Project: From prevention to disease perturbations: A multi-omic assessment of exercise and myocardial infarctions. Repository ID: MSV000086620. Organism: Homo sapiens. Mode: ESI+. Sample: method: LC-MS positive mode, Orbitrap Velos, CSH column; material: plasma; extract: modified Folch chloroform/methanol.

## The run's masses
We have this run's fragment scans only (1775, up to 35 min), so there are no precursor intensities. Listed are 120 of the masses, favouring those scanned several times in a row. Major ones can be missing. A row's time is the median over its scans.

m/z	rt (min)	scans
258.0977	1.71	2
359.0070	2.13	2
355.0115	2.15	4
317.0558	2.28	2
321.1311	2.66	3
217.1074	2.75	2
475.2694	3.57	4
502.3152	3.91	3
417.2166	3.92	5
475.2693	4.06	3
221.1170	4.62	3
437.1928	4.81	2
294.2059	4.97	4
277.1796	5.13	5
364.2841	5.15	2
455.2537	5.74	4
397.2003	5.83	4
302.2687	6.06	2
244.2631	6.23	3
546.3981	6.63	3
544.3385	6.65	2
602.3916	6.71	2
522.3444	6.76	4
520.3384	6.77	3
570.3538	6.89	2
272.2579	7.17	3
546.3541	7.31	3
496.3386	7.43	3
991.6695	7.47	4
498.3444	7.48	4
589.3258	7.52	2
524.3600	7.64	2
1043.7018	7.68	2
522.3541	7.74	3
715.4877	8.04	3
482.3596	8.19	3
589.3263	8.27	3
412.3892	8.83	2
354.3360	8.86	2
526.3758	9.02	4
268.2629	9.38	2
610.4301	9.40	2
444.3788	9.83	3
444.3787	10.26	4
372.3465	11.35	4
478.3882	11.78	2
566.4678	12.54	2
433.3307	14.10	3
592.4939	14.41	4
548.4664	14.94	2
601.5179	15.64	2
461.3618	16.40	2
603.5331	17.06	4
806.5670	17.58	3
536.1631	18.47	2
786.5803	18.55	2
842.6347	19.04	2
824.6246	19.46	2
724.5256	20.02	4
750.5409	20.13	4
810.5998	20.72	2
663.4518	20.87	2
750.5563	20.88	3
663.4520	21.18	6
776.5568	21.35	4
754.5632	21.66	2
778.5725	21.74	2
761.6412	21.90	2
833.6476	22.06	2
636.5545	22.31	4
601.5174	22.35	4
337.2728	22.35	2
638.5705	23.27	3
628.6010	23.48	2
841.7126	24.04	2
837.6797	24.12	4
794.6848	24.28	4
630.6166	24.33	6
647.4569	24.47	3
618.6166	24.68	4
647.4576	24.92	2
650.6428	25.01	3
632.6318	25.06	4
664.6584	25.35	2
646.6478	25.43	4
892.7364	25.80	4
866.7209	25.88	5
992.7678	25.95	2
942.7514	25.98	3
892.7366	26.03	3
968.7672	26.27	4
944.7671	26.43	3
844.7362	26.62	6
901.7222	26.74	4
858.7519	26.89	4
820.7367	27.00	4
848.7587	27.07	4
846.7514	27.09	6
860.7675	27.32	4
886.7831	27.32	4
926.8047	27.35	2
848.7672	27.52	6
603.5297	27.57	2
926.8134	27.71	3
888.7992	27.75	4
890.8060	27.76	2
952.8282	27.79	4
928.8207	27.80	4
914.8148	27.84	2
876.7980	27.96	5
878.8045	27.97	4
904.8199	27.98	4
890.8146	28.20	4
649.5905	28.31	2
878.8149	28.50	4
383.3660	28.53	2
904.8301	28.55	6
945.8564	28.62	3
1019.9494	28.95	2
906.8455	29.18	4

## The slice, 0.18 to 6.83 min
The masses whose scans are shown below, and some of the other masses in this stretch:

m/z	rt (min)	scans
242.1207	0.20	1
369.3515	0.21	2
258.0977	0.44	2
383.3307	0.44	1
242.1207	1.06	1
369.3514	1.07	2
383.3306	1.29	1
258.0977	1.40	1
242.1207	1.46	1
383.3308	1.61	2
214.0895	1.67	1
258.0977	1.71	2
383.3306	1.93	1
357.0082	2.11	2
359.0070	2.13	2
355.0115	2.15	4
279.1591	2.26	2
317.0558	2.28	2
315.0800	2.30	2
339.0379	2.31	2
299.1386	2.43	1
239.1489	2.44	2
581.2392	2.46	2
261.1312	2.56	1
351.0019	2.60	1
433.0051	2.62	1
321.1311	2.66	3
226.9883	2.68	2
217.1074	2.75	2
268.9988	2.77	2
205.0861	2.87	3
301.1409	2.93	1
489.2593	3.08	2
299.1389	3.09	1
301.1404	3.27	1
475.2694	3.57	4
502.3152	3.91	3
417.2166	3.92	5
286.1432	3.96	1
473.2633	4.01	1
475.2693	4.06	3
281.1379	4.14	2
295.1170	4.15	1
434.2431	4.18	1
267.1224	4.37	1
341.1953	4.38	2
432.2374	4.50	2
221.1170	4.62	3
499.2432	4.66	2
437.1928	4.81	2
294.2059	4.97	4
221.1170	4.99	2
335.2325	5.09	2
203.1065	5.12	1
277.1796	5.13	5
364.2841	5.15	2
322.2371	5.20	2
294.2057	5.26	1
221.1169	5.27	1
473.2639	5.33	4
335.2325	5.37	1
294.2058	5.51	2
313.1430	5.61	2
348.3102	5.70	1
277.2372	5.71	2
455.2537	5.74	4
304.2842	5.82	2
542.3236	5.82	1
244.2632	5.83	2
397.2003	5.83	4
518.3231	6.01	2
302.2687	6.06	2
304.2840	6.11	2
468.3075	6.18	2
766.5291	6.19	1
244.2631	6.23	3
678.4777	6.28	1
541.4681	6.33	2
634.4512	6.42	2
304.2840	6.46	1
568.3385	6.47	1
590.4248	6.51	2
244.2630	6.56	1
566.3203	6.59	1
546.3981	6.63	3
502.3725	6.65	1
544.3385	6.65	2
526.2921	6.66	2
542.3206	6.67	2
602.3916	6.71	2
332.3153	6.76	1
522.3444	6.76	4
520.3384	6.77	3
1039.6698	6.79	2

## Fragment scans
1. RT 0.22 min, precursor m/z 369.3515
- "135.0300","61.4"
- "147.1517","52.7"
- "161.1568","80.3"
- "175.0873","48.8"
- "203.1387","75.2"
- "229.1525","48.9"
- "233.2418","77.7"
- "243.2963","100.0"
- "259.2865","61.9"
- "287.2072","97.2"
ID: The ion is C27H45+. This scan alone may not settle the call. Much of the strong signal is not assigned to this ion.

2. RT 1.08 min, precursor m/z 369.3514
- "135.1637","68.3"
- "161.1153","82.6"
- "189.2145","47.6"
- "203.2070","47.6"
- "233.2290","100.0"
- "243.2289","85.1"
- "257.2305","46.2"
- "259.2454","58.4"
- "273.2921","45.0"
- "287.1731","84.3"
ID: The ion is C27H45+. This scan alone may not settle the call. Much of the strong signal is not assigned to this ion.

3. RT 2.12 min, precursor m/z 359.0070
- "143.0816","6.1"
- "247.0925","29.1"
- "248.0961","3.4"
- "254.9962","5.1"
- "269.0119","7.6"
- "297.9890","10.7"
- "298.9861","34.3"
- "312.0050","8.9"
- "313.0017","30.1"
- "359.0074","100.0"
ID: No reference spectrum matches. No formula scored well. Mass differences fit CH2O2 to 313.0017, C2H4O2 to 298.9861. Low-mass fragments fit 143.0816 C6H11N2O2+.

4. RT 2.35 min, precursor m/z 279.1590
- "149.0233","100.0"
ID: Best ion formula, uncertain: C16H23O4+.
Ranked candidates for C16H22O4 [M+H]+:
  Dibutyl phthalate, CCCCOC(=O)c1ccccc1C(=O)OCCCC 0.27
  not listed 0.73
Fragment ions:
  m/z 149.0233 C8H5O3+

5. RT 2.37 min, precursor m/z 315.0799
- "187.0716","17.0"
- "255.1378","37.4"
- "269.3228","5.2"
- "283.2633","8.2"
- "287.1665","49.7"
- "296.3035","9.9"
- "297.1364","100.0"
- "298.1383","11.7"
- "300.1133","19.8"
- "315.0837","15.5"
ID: The ion is C10H16N2NaO8+. This ion alone may not settle the call. Much of the strong signal is not assigned to this ion.

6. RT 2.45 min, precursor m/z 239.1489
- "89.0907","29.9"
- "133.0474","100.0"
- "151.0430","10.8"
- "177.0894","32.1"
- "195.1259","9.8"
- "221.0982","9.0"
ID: The ion is C10H23O6+. This scan alone may not settle the call. Much of the strong signal is not assigned to this ion.

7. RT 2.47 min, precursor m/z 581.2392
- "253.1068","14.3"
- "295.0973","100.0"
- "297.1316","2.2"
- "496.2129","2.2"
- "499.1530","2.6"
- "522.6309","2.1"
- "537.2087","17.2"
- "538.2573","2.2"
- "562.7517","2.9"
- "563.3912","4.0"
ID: Best ion formula, uncertain: C33H33N4O6+. Likely class: Tetrapyrroles and derivatives. This scan alone may not settle the call.
Fragment ions:
  m/z 253.1068 C13H17O5+

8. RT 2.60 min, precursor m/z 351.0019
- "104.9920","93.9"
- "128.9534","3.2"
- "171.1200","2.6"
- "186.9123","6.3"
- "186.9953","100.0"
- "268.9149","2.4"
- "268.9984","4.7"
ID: Reads as salt cluster ion (C8H12O8Na5+).

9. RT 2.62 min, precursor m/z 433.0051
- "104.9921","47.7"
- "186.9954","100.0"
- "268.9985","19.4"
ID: Reads as salt cluster ion (C10H15O10Na6+).

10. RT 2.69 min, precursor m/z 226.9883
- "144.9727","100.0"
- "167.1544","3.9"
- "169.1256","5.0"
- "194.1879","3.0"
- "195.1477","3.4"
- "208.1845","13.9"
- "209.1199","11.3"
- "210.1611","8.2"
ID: Reads as salt cluster ion (C4H7O5Na4+). This scan alone may not settle the call.

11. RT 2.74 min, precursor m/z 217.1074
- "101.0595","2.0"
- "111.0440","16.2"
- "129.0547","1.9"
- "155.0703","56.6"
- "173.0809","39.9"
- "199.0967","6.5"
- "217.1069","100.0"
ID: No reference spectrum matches. No formula scored well. Mass differences fit H2O to 199.0967. Low-mass fragments fit 173.0809 C8H13O4+, 155.0703 C8H11O3+, 111.0440 C6H7O2+.

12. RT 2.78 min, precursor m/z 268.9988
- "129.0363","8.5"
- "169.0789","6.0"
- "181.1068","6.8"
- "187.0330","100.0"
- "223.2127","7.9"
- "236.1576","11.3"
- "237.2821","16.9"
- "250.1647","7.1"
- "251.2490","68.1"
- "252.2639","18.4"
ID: Reads as salt cluster ion (C6H9O6Na4+). This scan alone may not settle the call.

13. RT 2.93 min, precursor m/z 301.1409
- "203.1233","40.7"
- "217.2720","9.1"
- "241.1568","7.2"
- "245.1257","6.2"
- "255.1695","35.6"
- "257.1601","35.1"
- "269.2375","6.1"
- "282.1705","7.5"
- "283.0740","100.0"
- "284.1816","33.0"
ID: Best ion formula, uncertain: C16H22NaO4+. This ion alone may not settle the call.

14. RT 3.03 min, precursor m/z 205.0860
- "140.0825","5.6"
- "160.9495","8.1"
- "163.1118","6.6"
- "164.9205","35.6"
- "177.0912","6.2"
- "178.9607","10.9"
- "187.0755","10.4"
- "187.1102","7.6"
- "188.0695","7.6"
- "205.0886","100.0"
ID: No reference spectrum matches. No formula scored well. Mass differences fit H2O to 187.0755, CO to 177.0912.

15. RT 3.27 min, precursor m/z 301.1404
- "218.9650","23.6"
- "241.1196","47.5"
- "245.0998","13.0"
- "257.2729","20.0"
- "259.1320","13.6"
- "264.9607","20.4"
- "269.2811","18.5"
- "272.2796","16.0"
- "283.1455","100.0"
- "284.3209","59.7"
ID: The ion is C16H22NaO4+. This ion alone may not settle the call.

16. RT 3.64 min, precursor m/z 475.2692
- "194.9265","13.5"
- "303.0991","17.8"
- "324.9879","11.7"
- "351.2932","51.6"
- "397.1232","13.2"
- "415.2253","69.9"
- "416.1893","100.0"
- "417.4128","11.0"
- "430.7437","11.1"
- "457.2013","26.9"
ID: Best ion formula, uncertain: C28H35N4O3+. This scan alone may not settle the call. Much of the strong signal is not assigned to this ion.

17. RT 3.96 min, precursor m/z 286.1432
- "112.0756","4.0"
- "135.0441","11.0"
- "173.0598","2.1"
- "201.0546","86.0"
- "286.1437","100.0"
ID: [M+H]+ of Piperine (C17H19NO3); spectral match. O1COc2ccc(C=CC=CC(=O)N3CCCCC3)cc21.
Fragment ions:
  m/z 112.0756 C6H10NO+
  m/z 135.0441 C8H7O2+
  m/z 173.0598 C11H9O2+
  m/z 201.0546 C12H9O3+ (loss of C5H11N)
  m/z 286.1437 C17H20NO3+ precursor

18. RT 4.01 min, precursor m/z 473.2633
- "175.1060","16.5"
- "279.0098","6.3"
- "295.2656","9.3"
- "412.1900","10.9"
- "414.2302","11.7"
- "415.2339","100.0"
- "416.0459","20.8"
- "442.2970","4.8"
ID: Best ion formula, uncertain: C26H37N2O6+.
Fragment ions:
  m/z 415.2339 C24H33NO5+•

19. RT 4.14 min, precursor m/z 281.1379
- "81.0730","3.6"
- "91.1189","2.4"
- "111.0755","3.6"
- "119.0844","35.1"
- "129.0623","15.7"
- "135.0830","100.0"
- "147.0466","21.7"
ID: The ion is C15H21O5+. This scan alone may not settle the call. Much of the strong signal is not assigned to this ion.

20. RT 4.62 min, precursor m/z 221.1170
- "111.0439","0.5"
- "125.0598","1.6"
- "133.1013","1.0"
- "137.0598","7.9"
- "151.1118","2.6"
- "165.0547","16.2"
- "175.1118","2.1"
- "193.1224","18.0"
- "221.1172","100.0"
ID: The ion is C13H17O3+.
Fragment ions:
  m/z 125.0598 C7H9O2+ (loss of C6H8O)
  m/z 133.1013 C10H13+ (loss of C3H4O3)
  m/z 137.0598 C8H9O2+ (loss of C5H8O)
  m/z 151.1118 C10H15O+ (loss of C3H2O2)
  m/z 165.0547 C9H9O3+ (loss of C4H8)
  m/z 175.1118 C12H15O+ (loss of CH2O2)
  m/z 193.1224 C12H17O2+ (loss of CO)
  m/z 221.1172 C13H17O3+ precursor

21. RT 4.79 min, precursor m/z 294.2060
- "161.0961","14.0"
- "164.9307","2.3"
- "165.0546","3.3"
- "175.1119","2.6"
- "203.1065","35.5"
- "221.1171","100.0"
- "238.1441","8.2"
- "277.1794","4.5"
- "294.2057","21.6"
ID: The ion is C17H28NO3+.
Fragment ions:
  m/z 161.0961 C11H13O+
  m/z 221.1171 C13H17O3+ (loss of C4H11N)
  m/z 238.1441 C13H20NO3+ (loss of C4H8)
  m/z 277.1794 C17H25O3+ (loss of NH3)
  m/z 294.2057 C17H28NO3+ precursor

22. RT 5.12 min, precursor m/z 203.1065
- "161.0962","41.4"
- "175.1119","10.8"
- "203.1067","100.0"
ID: The ion is C13H15O2+.
Fragment ions:
  m/z 161.0962 C11H13O+ (loss of C2H2O)
  m/z 175.1119 C12H15O+ (loss of CO)
  m/z 203.1067 C13H15O2+ precursor

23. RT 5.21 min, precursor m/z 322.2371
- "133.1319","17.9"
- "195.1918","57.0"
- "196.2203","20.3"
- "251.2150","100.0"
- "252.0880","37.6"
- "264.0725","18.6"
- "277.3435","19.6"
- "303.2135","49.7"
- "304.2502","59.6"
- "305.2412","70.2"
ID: Best ion formula, uncertain: C19H32NO3+. Much of the strong signal is not assigned to this ion.

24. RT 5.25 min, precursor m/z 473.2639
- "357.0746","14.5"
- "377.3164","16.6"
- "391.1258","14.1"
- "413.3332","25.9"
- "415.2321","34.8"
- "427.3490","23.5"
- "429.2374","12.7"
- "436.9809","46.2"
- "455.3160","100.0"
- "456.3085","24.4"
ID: Best ion formula, uncertain: C26H37N2O6+. This scan alone may not settle the call. Much of the strong signal is not assigned to this ion.

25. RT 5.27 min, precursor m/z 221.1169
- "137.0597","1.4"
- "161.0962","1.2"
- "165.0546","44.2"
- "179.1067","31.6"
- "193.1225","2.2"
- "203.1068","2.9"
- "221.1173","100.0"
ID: The ion is C13H17O3+.
Fragment ions:
  m/z 165.0546 C9H9O3+ (loss of C4H8)
  m/z 179.1067 C11H15O2+ (loss of C2H2O)
  m/z 193.1225 C12H17O2+ (loss of CO)
  m/z 203.1068 C13H15O2+ (loss of H2O)
  m/z 221.1173 C13H17O3+ precursor

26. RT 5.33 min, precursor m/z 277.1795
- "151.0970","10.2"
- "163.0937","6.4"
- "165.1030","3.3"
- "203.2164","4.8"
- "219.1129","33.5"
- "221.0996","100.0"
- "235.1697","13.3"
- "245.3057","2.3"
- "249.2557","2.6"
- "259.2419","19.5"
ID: Best ion formula, uncertain: C17H25O3+. This ion alone may not settle the call. Much of the strong signal is not assigned to this ion.

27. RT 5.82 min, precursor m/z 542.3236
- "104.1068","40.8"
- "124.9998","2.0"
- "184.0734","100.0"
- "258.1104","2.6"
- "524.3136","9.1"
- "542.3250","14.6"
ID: [M+H]+ of LPC 20:5, C28H48NO7P (rule-based lipid annotation). Double-bond position and branching are not determined.
Fragment ions:
  m/z 104.1068 C5H14NO+
  m/z 184.0734 C5H15NO4P+
  m/z 524.3136 C28H47NO6P+ (loss of H2O)
  m/z 542.3250 C28H49NO7P+ precursor

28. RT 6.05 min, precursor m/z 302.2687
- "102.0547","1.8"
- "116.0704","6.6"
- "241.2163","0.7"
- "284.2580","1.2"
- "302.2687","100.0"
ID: The ion is C17H36NO3+.
Fragment ions:
  m/z 102.0547 C4H8NO2+
  m/z 116.0704 C5H10NO2+
  m/z 241.2163 C15H29O2+ (loss of C2H7NO)
  m/z 284.2580 C17H34NO2+ (loss of H2O)
  m/z 302.2687 C17H36NO3+ precursor

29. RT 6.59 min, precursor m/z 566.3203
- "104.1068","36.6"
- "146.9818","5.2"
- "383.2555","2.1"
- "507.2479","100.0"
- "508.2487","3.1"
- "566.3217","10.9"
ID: Likely the lipid LPC 20:4 (C28H50NO7P, [M+Na]+).
Fragment ions:
  m/z 104.1068 C5H14NO+
  m/z 146.9818 C2H5NaO4P+
  m/z 507.2479 C25H41NaO7P+ (loss of C3H9N)
  m/z 566.3217 C28H50NNaO7P+ precursor

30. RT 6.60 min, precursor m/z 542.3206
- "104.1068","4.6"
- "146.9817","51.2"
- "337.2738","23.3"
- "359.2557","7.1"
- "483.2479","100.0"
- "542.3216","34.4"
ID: Likely formula C26H50NO7P ([M+Na]+, ion C26H50NNaO7P+). Likely class: Glycerophospholipids.
Fragment ions:
  m/z 104.1068 C5H14NO+
  m/z 146.9817 C2H5NaO4P+
  m/z 337.2738 C21H37O3+
  m/z 359.2557 C21H36NaO3+
  m/z 483.2479 C23H41NaO7P+ (loss of C3H9N)
  m/z 542.3216 C26H50NNaO7P+ precursor

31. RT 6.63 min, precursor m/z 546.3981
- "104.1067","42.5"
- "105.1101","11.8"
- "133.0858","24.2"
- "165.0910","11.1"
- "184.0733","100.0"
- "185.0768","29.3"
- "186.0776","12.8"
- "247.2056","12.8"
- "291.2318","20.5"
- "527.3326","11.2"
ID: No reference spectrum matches. No formula scored well. Low-mass fragments fit 165.0910 C10H13O2+, 133.0858 C6H13O3+, 104.1067 C5H14NO+. Possible markers: 133.0858 (polyethylene glycol unit), 104.1067 (choline).

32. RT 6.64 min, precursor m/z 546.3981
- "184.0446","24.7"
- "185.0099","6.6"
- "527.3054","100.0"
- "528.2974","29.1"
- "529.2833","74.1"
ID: The ion is C29H56NO8+. This scan alone may not settle the call. Much of the strong signal is not assigned to this ion.

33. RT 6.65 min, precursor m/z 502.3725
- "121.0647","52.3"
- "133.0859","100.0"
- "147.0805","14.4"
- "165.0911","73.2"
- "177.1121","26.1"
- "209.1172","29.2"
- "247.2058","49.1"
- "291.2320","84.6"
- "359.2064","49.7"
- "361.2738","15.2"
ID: Tentatively CCCCCCCCCc1ccc(OCCOCCOCCOCCOCCOCCO)cc1 or a related isomer (C27H48O7, [M+NH4]+).
Ranked candidates for C27H48O7 [M+NH4]+:
  CCCCCCCCCc1ccc(OCCOCCOCCOCCOCCOCCO)cc1 0.37
  CCCCCCC(C)(C)c1ccc(OCCOCCOCCOCCOCCOCCO)cc1 0.29
  CCC(C)CCC(CC)c1ccc(OCCOCCOCCOCCOCCOCCO)cc1 0.04
  not listed 0.30
Fragment ions:
  m/z 121.0647 C8H9O+
  m/z 147.0805 C10H11O+
  m/z 165.0911 C10H13O2+
  m/z 209.1172 C12H17O3+
  m/z 247.2058 C17H27O+
  m/z 359.2064 C18H31O7+

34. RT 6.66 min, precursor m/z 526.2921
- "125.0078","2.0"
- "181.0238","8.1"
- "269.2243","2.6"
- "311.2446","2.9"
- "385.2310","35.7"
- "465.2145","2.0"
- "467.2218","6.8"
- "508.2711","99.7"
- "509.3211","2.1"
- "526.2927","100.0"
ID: The ion is C27H45NO7P+. This scan alone may not settle the call.

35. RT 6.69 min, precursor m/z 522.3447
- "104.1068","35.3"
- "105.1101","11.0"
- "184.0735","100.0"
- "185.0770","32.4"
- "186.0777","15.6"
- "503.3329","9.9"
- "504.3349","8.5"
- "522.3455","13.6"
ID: Likely the lipid LPC 18:2 (C26H50NO7P, [M+H]+). The selected precursor is its M+2 isotope peak.

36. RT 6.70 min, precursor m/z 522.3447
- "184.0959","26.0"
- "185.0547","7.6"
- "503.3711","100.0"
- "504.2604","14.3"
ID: Best ion formula, uncertain: C26H51NO7P+. The selected precursor is its M+2 isotope peak.

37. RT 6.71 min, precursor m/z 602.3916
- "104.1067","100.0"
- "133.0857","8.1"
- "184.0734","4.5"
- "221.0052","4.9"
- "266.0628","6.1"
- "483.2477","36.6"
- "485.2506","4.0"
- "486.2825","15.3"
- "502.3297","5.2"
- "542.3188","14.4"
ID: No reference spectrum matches. No formula scored well. Low-mass fragments fit 133.0857 C6H13O3+, 104.1067 C5H14NO+. Possible markers: 104.1067 (choline).

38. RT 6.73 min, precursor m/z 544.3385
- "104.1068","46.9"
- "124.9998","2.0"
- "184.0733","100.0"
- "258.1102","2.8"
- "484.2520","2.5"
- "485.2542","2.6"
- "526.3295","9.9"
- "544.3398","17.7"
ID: Elutes with scan 29, and together they fit one molecule, C28H50NO7P, as [M+Na]+ there and [M+H]+ here. Level 3: LPC 20:4 | C28H50NO7P | [M+H]+. Double-bond position and branching are not determined.
Fragment ions:
  m/z 104.1068 C5H14NO+
  m/z 184.0733 C5H15NO4P+
  m/z 526.3295 C28H49NO6P+ (loss of H2O)
  m/z 544.3398 C28H51NO7P+ precursor

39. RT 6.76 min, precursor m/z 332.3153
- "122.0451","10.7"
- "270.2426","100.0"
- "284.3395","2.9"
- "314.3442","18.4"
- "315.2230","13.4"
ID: Best ion formula, uncertain: C19H42NO3+.
Ranked candidates for C19H38O3 [M+NH4]+:
  methyl 8-hydroxyoctadecanoate, CCCCCCCCCCC(O)CCCCCCC(=O)OC 0.21
  methyl 10-hydroxyoctadecanoate, CCCCCCCCC(O)CCCCCCCCC(=O)OC 0.05
  Octadecanoic acid, 7-hydroxy-, methyl ester, CCCCCCCCCCCC(O)CCCCCC(=O)OC 0.05
  methyl (9R)-9-hydroxyoctadecanoate, CCCCCCCCCC(O)CCCCCCCC(=O)OC 0.05
  methyl 13-hydroxyoctadecanoate, CCCCCC(O)CCCCCCCCCCCC(=O)OC 0.04
  not listed 0.60
Fragment ions:
  m/z 270.2426 C16H32NO2+

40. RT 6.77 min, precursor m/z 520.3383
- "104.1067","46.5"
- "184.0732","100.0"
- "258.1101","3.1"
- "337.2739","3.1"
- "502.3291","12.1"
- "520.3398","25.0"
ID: lysophosphatidylcholine; LPC 18:2; C26H50NO7P; [M+H]+.
Fragment ions:
  m/z 104.1067 C5H14NO+
  m/z 184.0732 C5H15NO4P+
  m/z 502.3291 C26H49NO6P+ (loss of H2O)
  m/z 520.3398 C26H51NO7P+ precursor

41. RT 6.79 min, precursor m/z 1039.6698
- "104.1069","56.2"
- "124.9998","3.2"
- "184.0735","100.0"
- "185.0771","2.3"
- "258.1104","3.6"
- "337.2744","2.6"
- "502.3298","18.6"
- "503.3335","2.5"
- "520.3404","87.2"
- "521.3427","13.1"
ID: Comes out with scan 40, and together they fit one molecule, C26H50NO7P, as [M+H]+ there and [2M+H]+ here. So this ion is probably C52H101N2O14P2+.
Fragment ions:
  m/z 104.1069 C5H14NO+
  m/z 184.0735 C5H15NO4P+

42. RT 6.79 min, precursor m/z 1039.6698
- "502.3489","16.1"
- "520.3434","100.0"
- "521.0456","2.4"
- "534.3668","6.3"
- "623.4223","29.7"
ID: Appears at about the same time as scan 40, and together they fit one molecule, C26H50NO7P, as [M+H]+ there and [2M+H]+ here. That would make the ion C52H101N2O14P2+.

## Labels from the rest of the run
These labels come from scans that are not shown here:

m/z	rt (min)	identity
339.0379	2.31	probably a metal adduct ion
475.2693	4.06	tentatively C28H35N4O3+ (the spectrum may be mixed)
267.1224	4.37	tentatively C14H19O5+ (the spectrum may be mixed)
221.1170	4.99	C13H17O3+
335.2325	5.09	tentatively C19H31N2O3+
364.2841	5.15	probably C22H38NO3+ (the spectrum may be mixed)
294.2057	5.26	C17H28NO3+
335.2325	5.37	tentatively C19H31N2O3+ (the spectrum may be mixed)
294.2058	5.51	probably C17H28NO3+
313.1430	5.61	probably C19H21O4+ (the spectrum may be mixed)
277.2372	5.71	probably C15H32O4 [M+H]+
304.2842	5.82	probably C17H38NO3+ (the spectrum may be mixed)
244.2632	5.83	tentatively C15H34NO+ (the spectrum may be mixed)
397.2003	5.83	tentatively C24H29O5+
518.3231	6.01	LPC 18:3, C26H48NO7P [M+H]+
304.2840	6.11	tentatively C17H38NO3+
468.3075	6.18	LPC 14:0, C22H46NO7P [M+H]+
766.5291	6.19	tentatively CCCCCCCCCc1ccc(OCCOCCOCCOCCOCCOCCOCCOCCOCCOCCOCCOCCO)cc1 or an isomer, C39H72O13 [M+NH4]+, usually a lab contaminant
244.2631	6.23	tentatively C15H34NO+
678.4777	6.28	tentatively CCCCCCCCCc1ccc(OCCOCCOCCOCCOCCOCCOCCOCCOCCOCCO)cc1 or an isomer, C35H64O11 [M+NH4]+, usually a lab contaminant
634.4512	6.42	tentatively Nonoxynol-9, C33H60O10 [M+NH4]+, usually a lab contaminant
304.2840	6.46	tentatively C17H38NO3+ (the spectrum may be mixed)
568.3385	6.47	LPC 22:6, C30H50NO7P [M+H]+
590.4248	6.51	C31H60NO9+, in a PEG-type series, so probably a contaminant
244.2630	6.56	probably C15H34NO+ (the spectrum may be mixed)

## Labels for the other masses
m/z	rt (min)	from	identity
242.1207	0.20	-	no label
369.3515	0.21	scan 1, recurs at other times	probably C27H45+ (the spectrum may be mixed) (perhaps background, or a peak's tail)
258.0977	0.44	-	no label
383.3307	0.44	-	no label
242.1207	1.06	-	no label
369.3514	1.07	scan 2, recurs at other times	probably C27H45+ (the spectrum may be mixed) (perhaps background, or a peak's tail)
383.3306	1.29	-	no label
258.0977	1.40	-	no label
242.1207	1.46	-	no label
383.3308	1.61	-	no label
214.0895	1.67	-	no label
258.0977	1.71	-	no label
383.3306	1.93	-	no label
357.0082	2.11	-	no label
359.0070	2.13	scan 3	no label
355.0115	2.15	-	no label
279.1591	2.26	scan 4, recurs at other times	tentatively C16H23O4+ (perhaps background, or a peak's tail)
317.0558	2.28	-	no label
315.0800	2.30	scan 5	probably C10H16N2NaO8+ (the spectrum may be mixed)
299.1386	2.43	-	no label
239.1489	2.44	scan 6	probably C10H23O6+ (the spectrum may be mixed)
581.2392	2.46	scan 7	tentatively C33H33N4O6+
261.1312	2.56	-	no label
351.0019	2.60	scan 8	probably a salt cluster ion
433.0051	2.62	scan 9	probably a salt cluster ion
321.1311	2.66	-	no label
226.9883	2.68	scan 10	probably a salt cluster ion
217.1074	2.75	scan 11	no label
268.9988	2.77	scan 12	probably a salt cluster ion
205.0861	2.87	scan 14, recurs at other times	no label (perhaps background, or a peak's tail)
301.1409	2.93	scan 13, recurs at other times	tentatively C16H22NaO4+ (perhaps background, or a peak's tail)
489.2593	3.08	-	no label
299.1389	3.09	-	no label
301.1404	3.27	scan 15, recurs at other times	probably C16H22NaO4+ (perhaps background, or a peak's tail)
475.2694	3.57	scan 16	tentatively C28H35N4O3+ (the spectrum may be mixed)
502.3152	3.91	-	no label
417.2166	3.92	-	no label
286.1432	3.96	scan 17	putatively Piperine, C17H19NO3 [M+H]+
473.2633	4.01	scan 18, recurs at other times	tentatively C26H37N2O6+ (perhaps background, or a peak's tail)
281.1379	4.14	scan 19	probably C15H21O5+ (the spectrum may be mixed)
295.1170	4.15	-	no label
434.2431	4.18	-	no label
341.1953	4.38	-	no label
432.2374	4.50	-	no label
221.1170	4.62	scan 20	C13H17O3+
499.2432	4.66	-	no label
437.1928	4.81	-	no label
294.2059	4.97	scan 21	C17H28NO3+
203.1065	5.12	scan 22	C13H15O2+
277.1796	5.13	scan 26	tentatively C17H25O3+ (the spectrum may be mixed)
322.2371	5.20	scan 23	tentatively C19H32NO3+ (the spectrum may be mixed)
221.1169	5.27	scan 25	C13H17O3+
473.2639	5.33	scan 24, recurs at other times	tentatively C26H37N2O6+ (the spectrum may be mixed) (perhaps background, or a peak's tail)
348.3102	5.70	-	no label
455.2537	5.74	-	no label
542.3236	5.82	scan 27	LPC 20:5, C28H48NO7P [M+H]+
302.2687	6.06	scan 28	C17H36NO3+
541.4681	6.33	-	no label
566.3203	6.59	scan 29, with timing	probably [M+Na]+ of the molecule that gives 544.3385 (LPC 20:4)
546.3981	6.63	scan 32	probably C29H56NO8+ (the spectrum may be mixed), in a PEG-type series, so probably a contaminant
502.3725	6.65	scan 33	tentatively CCCCCCCCCc1ccc(OCCOCCOCCOCCOCCOCCO)cc1 or an isomer, C27H48O7 [M+NH4]+, usually a lab contaminant
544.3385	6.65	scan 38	LPC 20:4, C28H50NO7P [M+H]+
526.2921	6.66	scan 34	probably C27H45NO7P+
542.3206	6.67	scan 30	probably C26H50NO7P [M+Na]+
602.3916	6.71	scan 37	no label
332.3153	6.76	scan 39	tentatively C19H42NO3+
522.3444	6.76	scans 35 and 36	perhaps an isotope peak of C26H51NO7P+
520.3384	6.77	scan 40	LPC 18:2, C26H50NO7P [M+H]+
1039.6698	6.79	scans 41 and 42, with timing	probably [2M+H]+ of the molecule that gives 520.3384 (LPC 18:2)

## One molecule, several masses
- At 6.65 min, 2 masses probably come from one molecule, LPC 20:4 (C28H50NO7P): 544.3385 [M+H]+ and 566.3203 [M+Na]+.
- At 6.77 min, 2 masses probably come from one molecule, LPC 18:2 (C26H50NO7P): 520.3384 [M+H]+ and 1039.6698 [2M+H]+.